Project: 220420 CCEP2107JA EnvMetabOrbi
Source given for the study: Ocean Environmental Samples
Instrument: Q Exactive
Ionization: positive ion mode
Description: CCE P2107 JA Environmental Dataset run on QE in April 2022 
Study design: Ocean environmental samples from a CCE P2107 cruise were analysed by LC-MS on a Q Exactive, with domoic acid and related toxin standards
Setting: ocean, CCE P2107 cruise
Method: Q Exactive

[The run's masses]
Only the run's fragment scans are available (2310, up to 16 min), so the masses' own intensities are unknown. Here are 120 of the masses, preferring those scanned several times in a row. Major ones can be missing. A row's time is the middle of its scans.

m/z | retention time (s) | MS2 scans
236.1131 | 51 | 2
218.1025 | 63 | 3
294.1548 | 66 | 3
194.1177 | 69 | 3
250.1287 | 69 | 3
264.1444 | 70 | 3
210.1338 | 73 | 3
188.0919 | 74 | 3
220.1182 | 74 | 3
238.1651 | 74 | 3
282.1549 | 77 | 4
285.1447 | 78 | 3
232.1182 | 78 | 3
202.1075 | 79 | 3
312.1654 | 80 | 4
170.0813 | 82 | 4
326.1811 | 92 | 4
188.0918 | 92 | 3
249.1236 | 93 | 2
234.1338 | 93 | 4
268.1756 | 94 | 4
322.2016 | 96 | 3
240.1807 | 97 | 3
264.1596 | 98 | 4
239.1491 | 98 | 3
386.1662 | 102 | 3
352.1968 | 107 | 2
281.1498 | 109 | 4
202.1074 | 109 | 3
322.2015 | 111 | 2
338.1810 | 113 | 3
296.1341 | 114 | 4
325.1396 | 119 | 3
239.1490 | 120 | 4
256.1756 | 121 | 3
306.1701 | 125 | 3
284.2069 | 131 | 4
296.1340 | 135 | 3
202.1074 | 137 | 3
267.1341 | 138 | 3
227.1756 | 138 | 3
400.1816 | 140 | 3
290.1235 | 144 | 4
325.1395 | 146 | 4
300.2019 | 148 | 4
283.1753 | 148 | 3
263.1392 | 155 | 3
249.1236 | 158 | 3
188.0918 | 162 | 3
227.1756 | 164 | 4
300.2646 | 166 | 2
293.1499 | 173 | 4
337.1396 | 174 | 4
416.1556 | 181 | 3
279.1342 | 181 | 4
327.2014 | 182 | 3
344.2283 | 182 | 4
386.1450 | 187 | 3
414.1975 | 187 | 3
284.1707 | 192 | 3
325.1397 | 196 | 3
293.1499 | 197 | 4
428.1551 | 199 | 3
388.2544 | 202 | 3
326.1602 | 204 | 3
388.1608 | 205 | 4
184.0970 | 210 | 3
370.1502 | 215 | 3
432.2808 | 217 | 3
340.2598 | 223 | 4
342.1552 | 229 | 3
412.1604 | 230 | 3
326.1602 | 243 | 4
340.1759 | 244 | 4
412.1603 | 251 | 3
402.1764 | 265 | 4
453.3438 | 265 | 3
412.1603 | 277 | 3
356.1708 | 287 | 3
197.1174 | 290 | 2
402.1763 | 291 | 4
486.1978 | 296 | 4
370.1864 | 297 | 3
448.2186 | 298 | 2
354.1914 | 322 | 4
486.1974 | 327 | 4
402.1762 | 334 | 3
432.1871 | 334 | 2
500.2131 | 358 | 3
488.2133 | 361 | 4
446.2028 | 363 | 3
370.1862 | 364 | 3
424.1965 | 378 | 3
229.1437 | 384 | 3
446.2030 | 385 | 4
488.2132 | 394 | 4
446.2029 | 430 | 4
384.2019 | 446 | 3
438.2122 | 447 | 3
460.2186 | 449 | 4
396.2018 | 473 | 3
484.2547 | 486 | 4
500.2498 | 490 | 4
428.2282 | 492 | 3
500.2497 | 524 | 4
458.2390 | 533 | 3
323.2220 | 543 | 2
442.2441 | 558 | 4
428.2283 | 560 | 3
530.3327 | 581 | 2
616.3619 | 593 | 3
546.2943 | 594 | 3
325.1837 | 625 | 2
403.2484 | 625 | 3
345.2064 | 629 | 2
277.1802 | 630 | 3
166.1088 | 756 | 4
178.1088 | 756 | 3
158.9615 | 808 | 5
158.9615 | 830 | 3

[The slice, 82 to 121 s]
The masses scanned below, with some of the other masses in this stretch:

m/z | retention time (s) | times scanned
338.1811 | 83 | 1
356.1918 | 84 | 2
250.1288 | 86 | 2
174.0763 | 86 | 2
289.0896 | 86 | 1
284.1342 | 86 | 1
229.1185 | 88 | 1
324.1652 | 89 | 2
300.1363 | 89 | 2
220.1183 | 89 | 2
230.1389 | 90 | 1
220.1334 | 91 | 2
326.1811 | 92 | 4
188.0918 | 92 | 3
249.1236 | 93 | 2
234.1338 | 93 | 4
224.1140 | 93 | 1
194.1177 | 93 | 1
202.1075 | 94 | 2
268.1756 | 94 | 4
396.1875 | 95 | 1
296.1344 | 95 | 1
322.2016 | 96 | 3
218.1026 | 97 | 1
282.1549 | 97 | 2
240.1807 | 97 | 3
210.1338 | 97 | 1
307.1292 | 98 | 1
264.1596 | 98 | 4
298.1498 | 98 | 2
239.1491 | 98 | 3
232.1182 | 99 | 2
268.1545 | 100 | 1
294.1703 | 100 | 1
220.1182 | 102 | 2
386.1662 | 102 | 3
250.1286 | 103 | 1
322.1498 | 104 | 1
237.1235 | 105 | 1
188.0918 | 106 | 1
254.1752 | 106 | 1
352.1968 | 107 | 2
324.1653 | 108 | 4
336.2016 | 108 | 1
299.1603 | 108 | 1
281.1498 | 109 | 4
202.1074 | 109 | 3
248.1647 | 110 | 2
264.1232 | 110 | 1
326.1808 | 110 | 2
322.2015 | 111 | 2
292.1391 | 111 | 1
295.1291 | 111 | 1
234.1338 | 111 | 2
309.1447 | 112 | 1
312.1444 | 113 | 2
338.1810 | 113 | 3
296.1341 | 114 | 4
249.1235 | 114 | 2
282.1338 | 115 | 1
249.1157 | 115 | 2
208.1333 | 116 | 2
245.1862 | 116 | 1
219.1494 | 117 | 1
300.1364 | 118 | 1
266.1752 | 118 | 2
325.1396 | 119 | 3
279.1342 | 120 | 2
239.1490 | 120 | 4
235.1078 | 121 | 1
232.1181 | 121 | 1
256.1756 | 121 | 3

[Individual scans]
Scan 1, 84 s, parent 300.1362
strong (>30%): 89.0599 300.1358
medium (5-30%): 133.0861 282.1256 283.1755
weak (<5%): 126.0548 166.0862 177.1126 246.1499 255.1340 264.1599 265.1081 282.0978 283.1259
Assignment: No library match. Formula candidates: C14H23NO4P+ 0.91. The first would be C14H22NO4P as [M+H]+. Precursor loses H2O to 282.1256. Fragments with one fitting formula: 133.0861 C6H13O3+, 126.0548 C6H8NO2+, 89.0599 C4H9O2+. Commonly read as 133.0861 (polyethylene glycol unit), 89.0599 (polyethylene glycol unit), though other structures fit.

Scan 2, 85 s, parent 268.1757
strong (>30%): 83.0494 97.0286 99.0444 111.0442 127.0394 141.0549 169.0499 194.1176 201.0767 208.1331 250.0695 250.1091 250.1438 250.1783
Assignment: Tentative composition C11H26NO6+. The call may need more than this one scan.

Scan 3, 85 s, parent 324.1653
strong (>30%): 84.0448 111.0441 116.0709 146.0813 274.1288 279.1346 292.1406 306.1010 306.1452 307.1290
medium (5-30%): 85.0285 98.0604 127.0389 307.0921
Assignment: C13H26NO8+; most likely C13H25NO8 as [M+H]+. No structure assigned. A better scan would help confirm this.
Assigned peaks:
m/z 274.1288 C12H20NO6+
m/z 146.0813 C6H12NO3+
m/z 127.0389 C6H7O3+
m/z 116.0709 C5H10NO2+
m/z 111.0441 C6H7O2+
m/z 98.0604 C5H8NO+
m/z 85.0285 C4H5O2+
m/z 84.0448 C4H6NO+

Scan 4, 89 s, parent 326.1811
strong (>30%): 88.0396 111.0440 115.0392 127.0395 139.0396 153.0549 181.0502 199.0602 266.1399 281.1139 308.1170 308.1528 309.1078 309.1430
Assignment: Tentative composition C13H28NO8+. The call may need more than this one scan.

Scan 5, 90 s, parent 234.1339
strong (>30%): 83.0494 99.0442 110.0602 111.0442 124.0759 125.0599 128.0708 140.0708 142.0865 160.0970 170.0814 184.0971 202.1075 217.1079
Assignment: Tentatively N-(4-hydroxy-2,5-dimethoxy-6-methyloxan-3-yl)acetamide, COC1OC(C)C(OC)C(O)C1NC(C)=O or a related isomer (C10H19NO5, [M+H]+).
Assigned peaks:
m/z 217.1079 C10H17O5+ (NH3 lost)
m/z 202.1075 C9H16NO4+ (CH4O lost)
m/z 184.0971 C9H14NO3+
m/z 170.0814 C8H12NO3+
m/z 160.0970 C7H14NO3+ (C3H6O2 lost)
m/z 142.0865 C7H12NO2+ (C3H8O3 lost)
m/z 140.0708 C7H10NO2+
m/z 128.0708 C6H10NO2+
m/z 125.0599 C7H9O2+
m/z 124.0759 C7H10NO+
m/z 111.0442 C6H7O2+
m/z 110.0602 C6H8NO+
m/z 99.0442 C5H7O2+
m/z 83.0494 C5H7O+

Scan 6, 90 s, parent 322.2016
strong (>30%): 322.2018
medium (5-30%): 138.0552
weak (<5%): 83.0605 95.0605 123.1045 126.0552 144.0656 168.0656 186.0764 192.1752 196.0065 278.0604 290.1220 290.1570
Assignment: Tentative composition C18H28NO4+. A better scan would help confirm this.
Assigned peaks:
m/z 322.2018 C18H28NO4+ (precursor)
m/z 192.1752 C13H22N+
m/z 186.0764 C8H12NO4+
m/z 168.0656 C8H10NO3+
m/z 144.0656 C6H10NO3+
m/z 138.0552 C7H8NO2+
m/z 126.0552 C6H8NO2+

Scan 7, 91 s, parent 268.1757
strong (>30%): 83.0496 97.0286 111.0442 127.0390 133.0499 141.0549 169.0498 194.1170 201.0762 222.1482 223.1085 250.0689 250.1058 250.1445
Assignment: Tentative composition C11H26NO6+. The call may need more than this one scan.

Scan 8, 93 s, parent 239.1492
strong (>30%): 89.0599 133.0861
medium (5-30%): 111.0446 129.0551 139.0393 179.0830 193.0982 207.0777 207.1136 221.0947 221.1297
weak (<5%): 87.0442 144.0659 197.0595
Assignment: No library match. Formula candidates: C10H23O6+ 0.61. The first would be C10H22O6 as [M+H]+. Under C10H23O6+: assigned product ions: 133.0861 C6H13O3+, 129.0551 C6H9O3+, 111.0446 C6H7O2+, 89.0599 C4H9O2+, 87.0442 C4H7O2+.

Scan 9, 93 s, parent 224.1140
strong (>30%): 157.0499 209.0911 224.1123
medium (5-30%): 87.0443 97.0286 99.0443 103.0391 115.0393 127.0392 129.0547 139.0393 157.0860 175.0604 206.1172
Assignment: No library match. No confident formula. Fragments with one fitting formula: 157.0860 C8H13O3+, 103.0391 C4H7O3+, 87.0443 C4H7O2+.

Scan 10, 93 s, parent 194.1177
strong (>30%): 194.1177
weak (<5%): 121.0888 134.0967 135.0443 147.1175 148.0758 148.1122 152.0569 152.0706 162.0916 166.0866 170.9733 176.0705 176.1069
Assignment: C11H16NO2+; most likely C11H15NO2 as [M+H]+. No structure assigned.
Assigned peaks:
m/z 194.1177 C11H16NO2+ (precursor)
m/z 176.1069 C11H14NO+ (H2O lost)
m/z 166.0866 C9H12NO2+ (C2H4 lost)
m/z 162.0916 C10H12NO+ (CH4O lost)
m/z 152.0706 C8H10NO2+ (C3H6 lost)
m/z 148.1122 C10H14N+ (CH2O2 lost)
m/z 148.0758 C9H10NO+ (C2H6O lost)
m/z 135.0443 C8H7O2+ (C3H9N lost)
m/z 134.0967 C9H12N+ (C2H4O2 lost)
m/z 121.0888 C8H11N+•

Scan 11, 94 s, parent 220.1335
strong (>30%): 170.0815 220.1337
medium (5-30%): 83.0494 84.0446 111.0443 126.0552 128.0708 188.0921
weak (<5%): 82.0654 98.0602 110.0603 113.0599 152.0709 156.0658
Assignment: C13H18NO2+; most likely C13H17NO2 as [M+H]+. No structure assigned.
Assigned peaks:
m/z 220.1337 C13H18NO2+ (precursor)
m/z 152.0709 C8H10NO2+ (C5H8 lost)
m/z 128.0708 C6H10NO2+ (C7H8 lost)
m/z 126.0552 C6H8NO2+ (C7H10 lost)
m/z 113.0599 C6H9O2+
m/z 111.0443 C6H7O2+
m/z 110.0603 C6H8NO+
m/z 98.0602 C5H8NO+
m/z 84.0446 C4H6NO+
m/z 83.0494 C5H7O+
m/z 82.0654 C5H8N+

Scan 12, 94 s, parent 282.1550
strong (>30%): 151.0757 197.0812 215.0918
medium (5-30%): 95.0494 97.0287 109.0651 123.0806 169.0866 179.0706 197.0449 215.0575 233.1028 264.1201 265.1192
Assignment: Tentative composition C11H24NO7+.
Assigned peaks:
m/z 233.1028 C10H17O6+
m/z 215.0918 C10H15O5+
m/z 197.0812 C10H13O4+
m/z 179.0706 C10H11O3+
m/z 169.0866 C9H13O3+
m/z 151.0757 C9H11O2+
m/z 123.0806 C8H11O+
m/z 109.0651 C7H9O+
m/z 97.0287 C5H5O2+
m/z 95.0494 C6H7O+

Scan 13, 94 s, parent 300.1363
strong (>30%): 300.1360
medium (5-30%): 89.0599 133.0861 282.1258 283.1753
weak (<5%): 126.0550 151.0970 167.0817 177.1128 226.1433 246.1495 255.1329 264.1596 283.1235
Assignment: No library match. Formula candidates: C14H23NO4P+ 0.73; C15H23ClNO3+ 0.23. The first would be C14H22NO4P as [M+H]+. Precursor loses H2O to 282.1258. Fragments with one fitting formula: 133.0861 C6H13O3+, 126.0550 C6H8NO2+, 89.0599 C4H9O2+. Commonly read as 133.0861 (polyethylene glycol unit), 89.0599 (polyethylene glycol unit), though other structures fit.

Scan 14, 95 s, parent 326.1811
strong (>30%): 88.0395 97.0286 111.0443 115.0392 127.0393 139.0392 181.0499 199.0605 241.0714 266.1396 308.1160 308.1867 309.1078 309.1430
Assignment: Tentative composition C13H28NO8+. The call may need more than this one scan.

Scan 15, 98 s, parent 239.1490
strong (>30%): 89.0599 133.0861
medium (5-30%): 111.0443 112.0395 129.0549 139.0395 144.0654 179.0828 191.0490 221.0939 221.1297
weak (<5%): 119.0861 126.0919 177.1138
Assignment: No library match. Formula candidates: C10H23O6+ 0.44. Fragments with one fitting formula: 133.0861 C6H13O3+, 112.0395 C5H6NO2+, 89.0599 C4H9O2+. Commonly read as 133.0861 (polyethylene glycol unit), 89.0599 (polyethylene glycol unit), though other structures fit.

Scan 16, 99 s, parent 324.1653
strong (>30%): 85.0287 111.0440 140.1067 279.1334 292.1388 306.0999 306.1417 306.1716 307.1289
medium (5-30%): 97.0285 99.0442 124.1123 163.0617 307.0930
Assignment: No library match. No confident formula. Precursor loses CH4O to 292.1388. Fragments with one fitting formula: 124.1123 C8H14N+, 111.0440 C6H7O2+, 99.0442 C5H7O2+, 97.0285 C5H5O2+, 85.0287 C4H5O2+.

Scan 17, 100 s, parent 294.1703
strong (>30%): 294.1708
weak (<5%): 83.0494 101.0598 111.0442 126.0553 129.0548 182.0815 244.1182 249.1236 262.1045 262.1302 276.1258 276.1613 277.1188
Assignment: Tentative composition C16H24NO4+.
Assigned peaks:
m/z 294.1708 C16H24NO4+ (precursor)
m/z 182.0815 C9H12NO3+
m/z 129.0548 C6H9O3+
m/z 126.0553 C6H8NO2+
m/z 111.0442 C6H7O2+
m/z 101.0598 C5H9O2+
m/z 83.0494 C5H7O+

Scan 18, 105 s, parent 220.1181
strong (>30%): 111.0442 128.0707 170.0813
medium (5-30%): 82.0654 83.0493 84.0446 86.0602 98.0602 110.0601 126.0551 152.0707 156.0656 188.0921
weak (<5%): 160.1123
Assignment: C9H18NO5+; most likely C9H17NO5 as [M+H]+. No structure assigned.
Assigned peaks:
m/z 188.0921 C8H14NO4+ (CH4O lost)
m/z 170.0813 C8H12NO3+
m/z 156.0656 C7H10NO3+
m/z 152.0707 C8H10NO2+
m/z 128.0707 C6H10NO2+ (C3H8O3 lost)
m/z 126.0551 C6H8NO2+
m/z 111.0442 C6H7O2+
m/z 110.0601 C6H8NO+
m/z 98.0602 C5H8NO+
m/z 86.0602 C4H8NO+
m/z 84.0446 C4H6NO+
m/z 83.0493 C5H7O+
m/z 82.0654 C5H8N+

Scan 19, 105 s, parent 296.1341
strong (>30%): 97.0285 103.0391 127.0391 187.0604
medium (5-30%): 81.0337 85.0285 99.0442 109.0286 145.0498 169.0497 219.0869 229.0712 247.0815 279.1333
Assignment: C11H22NO8+; most likely C11H18O8 as [M+NH4]+. No structure assigned.
Assigned peaks:
m/z 247.0815 C10H15O7+
m/z 229.0712 C10H13O6+
m/z 219.0869 C9H15O6+ (C2H7NO2 lost)
m/z 187.0604 C8H11O5+
m/z 169.0497 C8H9O4+
m/z 145.0498 C6H9O4+
m/z 127.0391 C6H7O3+
m/z 109.0286 C6H5O2+
m/z 103.0391 C4H7O3+
m/z 99.0442 C5H7O2+
m/z 97.0285 C5H5O2+
m/z 85.0285 C4H5O2+
m/z 81.0337 C5H5O+

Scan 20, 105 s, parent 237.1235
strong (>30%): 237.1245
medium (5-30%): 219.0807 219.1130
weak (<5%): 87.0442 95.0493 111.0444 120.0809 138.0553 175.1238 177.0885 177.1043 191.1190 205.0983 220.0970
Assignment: The ion is C12H17N2O3+.
Assigned peaks:
m/z 237.1245 C12H17N2O3+ (precursor)
m/z 220.0970 C12H14NO3+ (NH3 lost)
m/z 219.1130 C12H15N2O2+ (H2O lost)
m/z 205.0983 C11H13N2O2+ (CH4O lost)
m/z 191.1190 C11H15N2O+ (CH2O2 lost)
m/z 175.1238 C11H15N2+ (CH2O3 lost)
m/z 138.0553 C7H8NO2+ (C5H9NO lost)
m/z 120.0809 C8H10N+
m/z 111.0444 C6H7O2+
m/z 95.0493 C6H7O+
m/z 87.0442 C4H7O2+

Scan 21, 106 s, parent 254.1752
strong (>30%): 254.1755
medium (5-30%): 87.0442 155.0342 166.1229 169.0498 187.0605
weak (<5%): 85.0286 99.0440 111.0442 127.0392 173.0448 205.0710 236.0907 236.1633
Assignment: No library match. No confident formula. Fragments with one fitting formula: 166.1229 C10H16NO+, 127.0392 C6H7O3+, 111.0442 C6H7O2+, 99.0440 C5H7O2+, 87.0442 C4H7O2+, 85.0286 C4H5O2+.

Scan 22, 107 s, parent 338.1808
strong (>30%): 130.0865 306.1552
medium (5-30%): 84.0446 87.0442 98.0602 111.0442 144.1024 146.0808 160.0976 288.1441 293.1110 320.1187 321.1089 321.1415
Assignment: C14H28NO8+; most likely C14H27NO8 as [M+H]+. No structure assigned.
Assigned peaks:
m/z 306.1552 C13H24NO7+ (CH4O lost)
m/z 288.1441 C13H22NO6+
m/z 160.0976 C7H14NO3+
m/z 146.0808 C6H12NO3+
m/z 144.1024 C7H14NO2+
m/z 130.0865 C6H12NO2+
m/z 111.0442 C6H7O2+
m/z 98.0602 C5H8NO+
m/z 87.0442 C4H7O2+
m/z 84.0446 C4H6NO+

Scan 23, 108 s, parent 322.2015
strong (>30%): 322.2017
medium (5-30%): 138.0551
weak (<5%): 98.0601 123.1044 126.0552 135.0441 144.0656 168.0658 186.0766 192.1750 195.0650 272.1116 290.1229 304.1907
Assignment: The ion is C18H28NO4+.
Assigned peaks:
m/z 322.2017 C18H28NO4+ (precursor)
m/z 304.1907 C18H26NO3+ (H2O lost)
m/z 195.0650 C10H11O4+
m/z 192.1750 C13H22N+
m/z 186.0766 C8H12NO4+
m/z 168.0658 C8H10NO3+
m/z 144.0656 C6H10NO3+
m/z 138.0551 C7H8NO2+
m/z 135.0441 C8H7O2+
m/z 126.0552 C6H8NO2+
m/z 98.0601 C5H8NO+

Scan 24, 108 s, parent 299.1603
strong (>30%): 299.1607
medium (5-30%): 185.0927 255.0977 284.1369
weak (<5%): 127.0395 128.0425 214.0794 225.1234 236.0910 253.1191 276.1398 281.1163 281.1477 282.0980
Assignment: C14H23N2O5+; most likely C14H22N2O5 as [M+H]+. No structure assigned.
Assigned peaks:
m/z 299.1607 C14H23N2O5+ (precursor)
m/z 284.1369 C13H20N2O5+•
m/z 255.0977 C11H15N2O5+ (C3H8 lost)
m/z 253.1191 C12H17N2O4+ (C2H6O lost)
m/z 225.1234 C11H17N2O3+ (C3H6O2 lost)
m/z 185.0927 C8H13N2O3+
m/z 127.0395 C6H7O3+

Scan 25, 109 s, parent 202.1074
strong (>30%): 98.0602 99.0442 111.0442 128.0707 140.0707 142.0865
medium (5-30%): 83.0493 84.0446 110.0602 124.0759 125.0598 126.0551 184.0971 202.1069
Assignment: The ion is C9H16NO4+. Possibly formed in the source.
Assigned peaks:
m/z 202.1069 C9H16NO4+ (precursor)
m/z 184.0971 C9H14NO3+ (H2O lost)
m/z 142.0865 C7H12NO2+ (C2H4O2 lost)
m/z 140.0707 C7H10NO2+ (C2H6O2 lost)
m/z 128.0707 C6H10NO2+ (C3H6O2 lost)
m/z 126.0551 C6H8NO2+ (C3H8O2 lost)
m/z 125.0598 C7H9O2+ (C2H7NO2 lost)
m/z 124.0759 C7H10NO+ (C2H6O3 lost)
m/z 111.0442 C6H7O2+ (C3H9NO2 lost)
m/z 110.0602 C6H8NO+ (C3H8O3 lost)
m/z 99.0442 C5H7O2+
m/z 98.0602 C5H8NO+
m/z 84.0446 C4H6NO+
m/z 83.0493 C5H7O+

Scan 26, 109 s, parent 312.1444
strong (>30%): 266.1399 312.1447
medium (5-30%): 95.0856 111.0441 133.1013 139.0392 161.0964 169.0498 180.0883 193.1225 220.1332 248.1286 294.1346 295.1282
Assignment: C15H22NO6+; most likely C15H21NO6 as [M+H]+. No structure assigned.
Assigned peaks:
m/z 312.1447 C15H22NO6+ (precursor)
m/z 294.1346 C15H20NO5+ (H2O lost)
m/z 266.1399 C14H20NO4+ (CH2O2 lost)
m/z 248.1286 C14H18NO3+ (CH2O2 + H2O lost)
m/z 220.1332 C13H18NO2+ (C2H4O4 lost)
m/z 193.1225 C12H17O2+
m/z 169.0498 C8H9O4+
m/z 161.0964 C11H13O+
m/z 139.0392 C7H7O3+
m/z 133.1013 C10H13+
m/z 111.0441 C6H7O2+
m/z 95.0856 C7H11+
Possible structures for C15H21NO6 [M+H]+ (probability):
0.14 Domoic acid, CC(=CC=CC(C)C(=O)O)C1CNC(C(=O)O)C1CC(=O)O
0.86 other

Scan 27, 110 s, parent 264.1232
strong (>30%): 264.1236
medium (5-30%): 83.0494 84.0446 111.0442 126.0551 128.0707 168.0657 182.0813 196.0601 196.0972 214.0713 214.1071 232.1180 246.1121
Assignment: The ion is C14H18NO4+.
Assigned peaks:
m/z 264.1236 C14H18NO4+ (precursor)
m/z 246.1121 C14H16NO3+ (H2O lost)
m/z 214.1071 C10H16NO4+ (C4H2 lost)
m/z 196.0972 C10H14NO3+ (C4H4O lost)
m/z 196.0601 C9H10NO4+ (C5H8 lost)
m/z 182.0813 C9H12NO3+ (C5H6O lost)
m/z 168.0657 C8H10NO3+ (C6H8O lost)
m/z 128.0707 C6H10NO2+
m/z 126.0551 C6H8NO2+
m/z 111.0442 C6H7O2+
m/z 84.0446 C4H6NO+
m/z 83.0494 C5H7O+

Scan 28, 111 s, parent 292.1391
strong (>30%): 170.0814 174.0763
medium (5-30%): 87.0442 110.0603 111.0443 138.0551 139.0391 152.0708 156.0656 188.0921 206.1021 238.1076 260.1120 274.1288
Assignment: Tentative composition C12H22NO7+.
Assigned peaks:
m/z 274.1288 C12H20NO6+ (H2O lost)
m/z 238.1076 C12H16NO4+ (3 H2O lost)
m/z 206.1021 C8H16NO5+ (C4H6O2 lost)
m/z 188.0921 C8H14NO4+
m/z 174.0763 C7H12NO4+
m/z 170.0814 C8H12NO3+
m/z 156.0656 C7H10NO3+
m/z 152.0708 C8H10NO2+
m/z 139.0391 C7H7O3+
m/z 138.0551 C7H8NO2+
m/z 111.0443 C6H7O2+
m/z 110.0603 C6H8NO+
m/z 87.0442 C4H7O2+

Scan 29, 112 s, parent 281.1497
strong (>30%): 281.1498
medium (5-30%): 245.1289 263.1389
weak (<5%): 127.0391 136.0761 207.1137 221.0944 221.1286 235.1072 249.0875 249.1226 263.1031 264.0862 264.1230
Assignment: The ion is C14H21N2O4+.
Assigned peaks:
m/z 281.1498 C14H21N2O4+ (precursor)
m/z 264.1230 C14H18NO4+ (NH3 lost)
m/z 263.1389 C14H19N2O3+ (H2O lost)
m/z 245.1289 C14H17N2O2+ (2 H2O lost)
m/z 235.1072 C12H15N2O3+ (C2H6O lost)
m/z 221.1286 C12H17N2O2+ (C2H4O2 lost)
m/z 207.1137 C11H15N2O2+ (C3H6O2 lost)
m/z 136.0761 C8H10NO+
m/z 127.0391 C6H7O3+

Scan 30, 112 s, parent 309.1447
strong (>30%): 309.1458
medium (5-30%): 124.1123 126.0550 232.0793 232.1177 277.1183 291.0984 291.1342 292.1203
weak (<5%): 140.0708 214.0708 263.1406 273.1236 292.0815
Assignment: The ion is C15H21N2O5+.
Assigned peaks:
m/z 309.1458 C15H21N2O5+ (precursor)
m/z 291.1342 C15H19N2O4+ (H2O lost)
m/z 277.1183 C14H17N2O4+ (CH4O lost)
m/z 273.1236 C15H17N2O3+ (2 H2O lost)
m/z 232.1177 C10H18NO5+ (C5H3N lost)
m/z 214.0708 C9H12NO5+ (C6H9N lost)
m/z 140.0708 C7H10NO2+
m/z 126.0550 C6H8NO2+
m/z 124.1123 C8H14N+

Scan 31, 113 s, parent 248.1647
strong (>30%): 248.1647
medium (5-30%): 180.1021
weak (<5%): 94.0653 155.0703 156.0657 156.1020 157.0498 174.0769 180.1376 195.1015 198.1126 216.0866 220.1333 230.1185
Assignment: The ion is C15H22NO2+.
Assigned peaks:
m/z 248.1647 C15H22NO2+ (precursor)
m/z 220.1333 C13H18NO2+ (C2H4 lost)
m/z 180.1376 C11H18NO+ (C4H4O lost)
m/z 180.1021 C10H14NO2+ (C5H8 lost)
m/z 156.1020 C8H14NO2+ (C7H8 lost)
m/z 94.0653 C6H8N+

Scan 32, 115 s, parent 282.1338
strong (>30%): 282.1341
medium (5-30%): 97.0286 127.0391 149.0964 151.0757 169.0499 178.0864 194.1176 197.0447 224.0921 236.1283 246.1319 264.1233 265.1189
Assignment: [M+H]+ of C14H19NO5; probably CC(=O)CC(C)NC(Cc1ccc(O)c(O)c1)C(=O)O or a near isomer.
Assigned peaks:
m/z 282.1341 C14H20NO5+ (precursor)
m/z 264.1233 C14H18NO4+ (H2O lost)
m/z 236.1283 C13H18NO3+ (CH2O2 lost)
m/z 224.0921 C11H14NO4+ (C3H6O lost)
m/z 197.0447 C9H9O5+ (C5H11N lost)
m/z 194.1176 C11H16NO2+ (C3H4O3 lost)
m/z 178.0864 C10H12NO2+
m/z 169.0499 C8H9O4+
m/z 151.0757 C9H11O2+
m/z 149.0964 C10H13O+
m/z 127.0391 C6H7O3+
m/z 97.0286 C5H5O2+

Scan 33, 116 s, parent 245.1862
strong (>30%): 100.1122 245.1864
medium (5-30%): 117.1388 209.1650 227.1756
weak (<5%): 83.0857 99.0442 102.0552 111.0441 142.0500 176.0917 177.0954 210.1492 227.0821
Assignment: C12H25N2O3+; most likely C12H24N2O3 as [M+H]+. No structure assigned.
Assigned peaks:
m/z 245.1864 C12H25N2O3+ (precursor)
m/z 227.1756 C12H23N2O2+ (H2O lost)
m/z 210.1492 C12H20NO2+ (H2O + NH3 lost)
m/z 209.1650 C12H21N2O+ (2 H2O lost)
m/z 117.1388 C6H17N2+
m/z 100.1122 C6H14N+
m/z 83.0857 C6H11+
Possible structures for C12H24N2O3 [M+H]+ (probability):
0.22 6-(6-aminohexylamino)-6-oxohexanoic acid, NCCCCCCNC(=O)CCCCC(=O)O (in silico)
0.78 other

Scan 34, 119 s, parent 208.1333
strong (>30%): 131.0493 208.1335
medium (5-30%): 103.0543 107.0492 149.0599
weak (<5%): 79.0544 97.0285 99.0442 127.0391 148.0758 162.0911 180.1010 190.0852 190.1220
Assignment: The ion is C12H18NO2+.
Assigned peaks:
m/z 208.1335 C12H18NO2+ (precursor)
m/z 190.1220 C12H16NO+ (H2O lost)
m/z 162.0911 C10H12NO+ (C2H6O lost)
m/z 149.0599 C9H9O2+ (C3H9N lost)
m/z 131.0493 C9H7O+
m/z 107.0492 C7H7O+
m/z 103.0543 C8H7+
m/z 99.0442 C5H7O2+
m/z 79.0544 C6H7+

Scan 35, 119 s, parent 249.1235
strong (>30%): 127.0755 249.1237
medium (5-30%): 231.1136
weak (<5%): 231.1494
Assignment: The ion is C13H17N2O3+.
Assigned peaks:
m/z 249.1237 C13H17N2O3+ (precursor)
m/z 231.1136 C13H15N2O2+ (H2O lost)
m/z 127.0755 C7H11O2+

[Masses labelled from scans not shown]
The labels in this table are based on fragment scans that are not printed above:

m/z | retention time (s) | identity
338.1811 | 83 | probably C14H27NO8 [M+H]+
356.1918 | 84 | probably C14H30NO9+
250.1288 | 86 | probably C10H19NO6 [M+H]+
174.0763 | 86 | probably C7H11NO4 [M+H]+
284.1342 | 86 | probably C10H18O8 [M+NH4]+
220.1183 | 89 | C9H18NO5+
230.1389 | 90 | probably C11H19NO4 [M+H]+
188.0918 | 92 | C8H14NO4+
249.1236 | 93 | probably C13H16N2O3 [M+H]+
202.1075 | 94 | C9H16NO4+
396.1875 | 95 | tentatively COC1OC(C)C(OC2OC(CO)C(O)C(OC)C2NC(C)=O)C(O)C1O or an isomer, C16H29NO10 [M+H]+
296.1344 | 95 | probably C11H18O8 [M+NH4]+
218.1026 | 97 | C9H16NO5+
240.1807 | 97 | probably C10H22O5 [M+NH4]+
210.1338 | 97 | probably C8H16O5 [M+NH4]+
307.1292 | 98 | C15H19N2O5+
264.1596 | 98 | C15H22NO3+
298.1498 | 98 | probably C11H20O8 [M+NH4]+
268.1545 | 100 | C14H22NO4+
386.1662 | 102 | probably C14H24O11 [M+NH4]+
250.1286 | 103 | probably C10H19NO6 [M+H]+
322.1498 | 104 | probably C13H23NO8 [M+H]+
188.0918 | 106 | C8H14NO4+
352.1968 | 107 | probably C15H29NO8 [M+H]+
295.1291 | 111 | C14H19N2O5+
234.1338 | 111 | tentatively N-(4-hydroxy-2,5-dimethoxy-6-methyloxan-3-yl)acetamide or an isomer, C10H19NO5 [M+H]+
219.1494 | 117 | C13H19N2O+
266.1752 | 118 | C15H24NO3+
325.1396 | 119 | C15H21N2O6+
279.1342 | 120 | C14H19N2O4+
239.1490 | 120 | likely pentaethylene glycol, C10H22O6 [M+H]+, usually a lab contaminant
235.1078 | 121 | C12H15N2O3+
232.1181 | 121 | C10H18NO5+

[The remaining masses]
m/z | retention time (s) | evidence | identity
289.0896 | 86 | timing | probably [M+Na]+ of the molecule that gives 284.1342 (C10H18O8)
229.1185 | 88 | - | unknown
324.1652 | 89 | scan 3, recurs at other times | probably C13H25NO8 [M+H]+ (perhaps background, or a peak's tail)
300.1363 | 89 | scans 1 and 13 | unknown
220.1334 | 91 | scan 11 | probably C13H17NO2 [M+H]+
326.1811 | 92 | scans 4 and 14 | tentatively C13H28NO8+
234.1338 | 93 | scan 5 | tentatively N-(4-hydroxy-2,5-dimethoxy-6-methyloxan-3-yl)acetamide or an isomer, C10H19NO5 [M+H]+
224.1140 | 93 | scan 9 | unknown
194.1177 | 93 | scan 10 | probably C11H15NO2 [M+H]+
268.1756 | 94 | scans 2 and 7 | tentatively C11H26NO6+
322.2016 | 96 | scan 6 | tentatively C18H28NO4+
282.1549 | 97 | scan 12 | tentatively C11H24NO7+
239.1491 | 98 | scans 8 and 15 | unknown
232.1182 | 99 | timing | probably [M+H-H2O]+ of the molecule that gives 250.1286 (C10H19NO6)
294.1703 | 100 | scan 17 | tentatively C16H24NO4+
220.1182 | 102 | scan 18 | probably C9H17NO5 [M+H]+
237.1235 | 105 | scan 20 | C12H17N2O3+
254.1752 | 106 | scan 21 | unknown
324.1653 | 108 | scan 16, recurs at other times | unknown (perhaps background, or a peak's tail)
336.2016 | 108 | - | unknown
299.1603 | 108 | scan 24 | probably C14H22N2O5 [M+H]+
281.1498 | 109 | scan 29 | C14H21N2O4+
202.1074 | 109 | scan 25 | C9H16NO4+
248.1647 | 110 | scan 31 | C15H22NO2+
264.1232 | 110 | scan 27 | C14H18NO4+
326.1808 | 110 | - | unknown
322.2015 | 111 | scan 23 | C18H28NO4+
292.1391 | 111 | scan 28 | tentatively C12H22NO7+
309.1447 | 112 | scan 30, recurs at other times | C15H21N2O5+ (perhaps background, or a peak's tail)
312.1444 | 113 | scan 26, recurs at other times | probably C15H21NO6 [M+H]+ (perhaps background, or a peak's tail)
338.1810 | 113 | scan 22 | probably C14H27NO8 [M+H]+
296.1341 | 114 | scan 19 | probably C11H18O8 [M+NH4]+
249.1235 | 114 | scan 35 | C13H17N2O3+
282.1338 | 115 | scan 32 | likely CC(=O)CC(C)NC(Cc1ccc(O)c(O)c1)C(=O)O or an isomer, C14H19NO5 [M+H]+
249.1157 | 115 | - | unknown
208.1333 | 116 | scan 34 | C12H18NO2+
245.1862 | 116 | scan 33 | probably C12H24N2O3 [M+H]+
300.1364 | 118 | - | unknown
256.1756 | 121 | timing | probably [M+NH4]+ of the molecule that gives 239.1490 (likely pentaethylene glycol), usually a lab contaminant

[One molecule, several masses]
- At 86 s, 2 masses probably come from one molecule, C10H18O8: 284.1342 [M+NH4]+ and 289.0896 [M+Na]+.
- At 103 s, 2 masses probably come from one molecule, C10H19NO6: 250.1286 [M+H]+ and 232.1182 [M+H-H2O]+.
- At 120 s, 2 masses probably come from one molecule, likely pentaethylene glycol (C10H22O6), usually a lab contaminant: 239.1490 [M+H]+ and 256.1756 [M+NH4]+.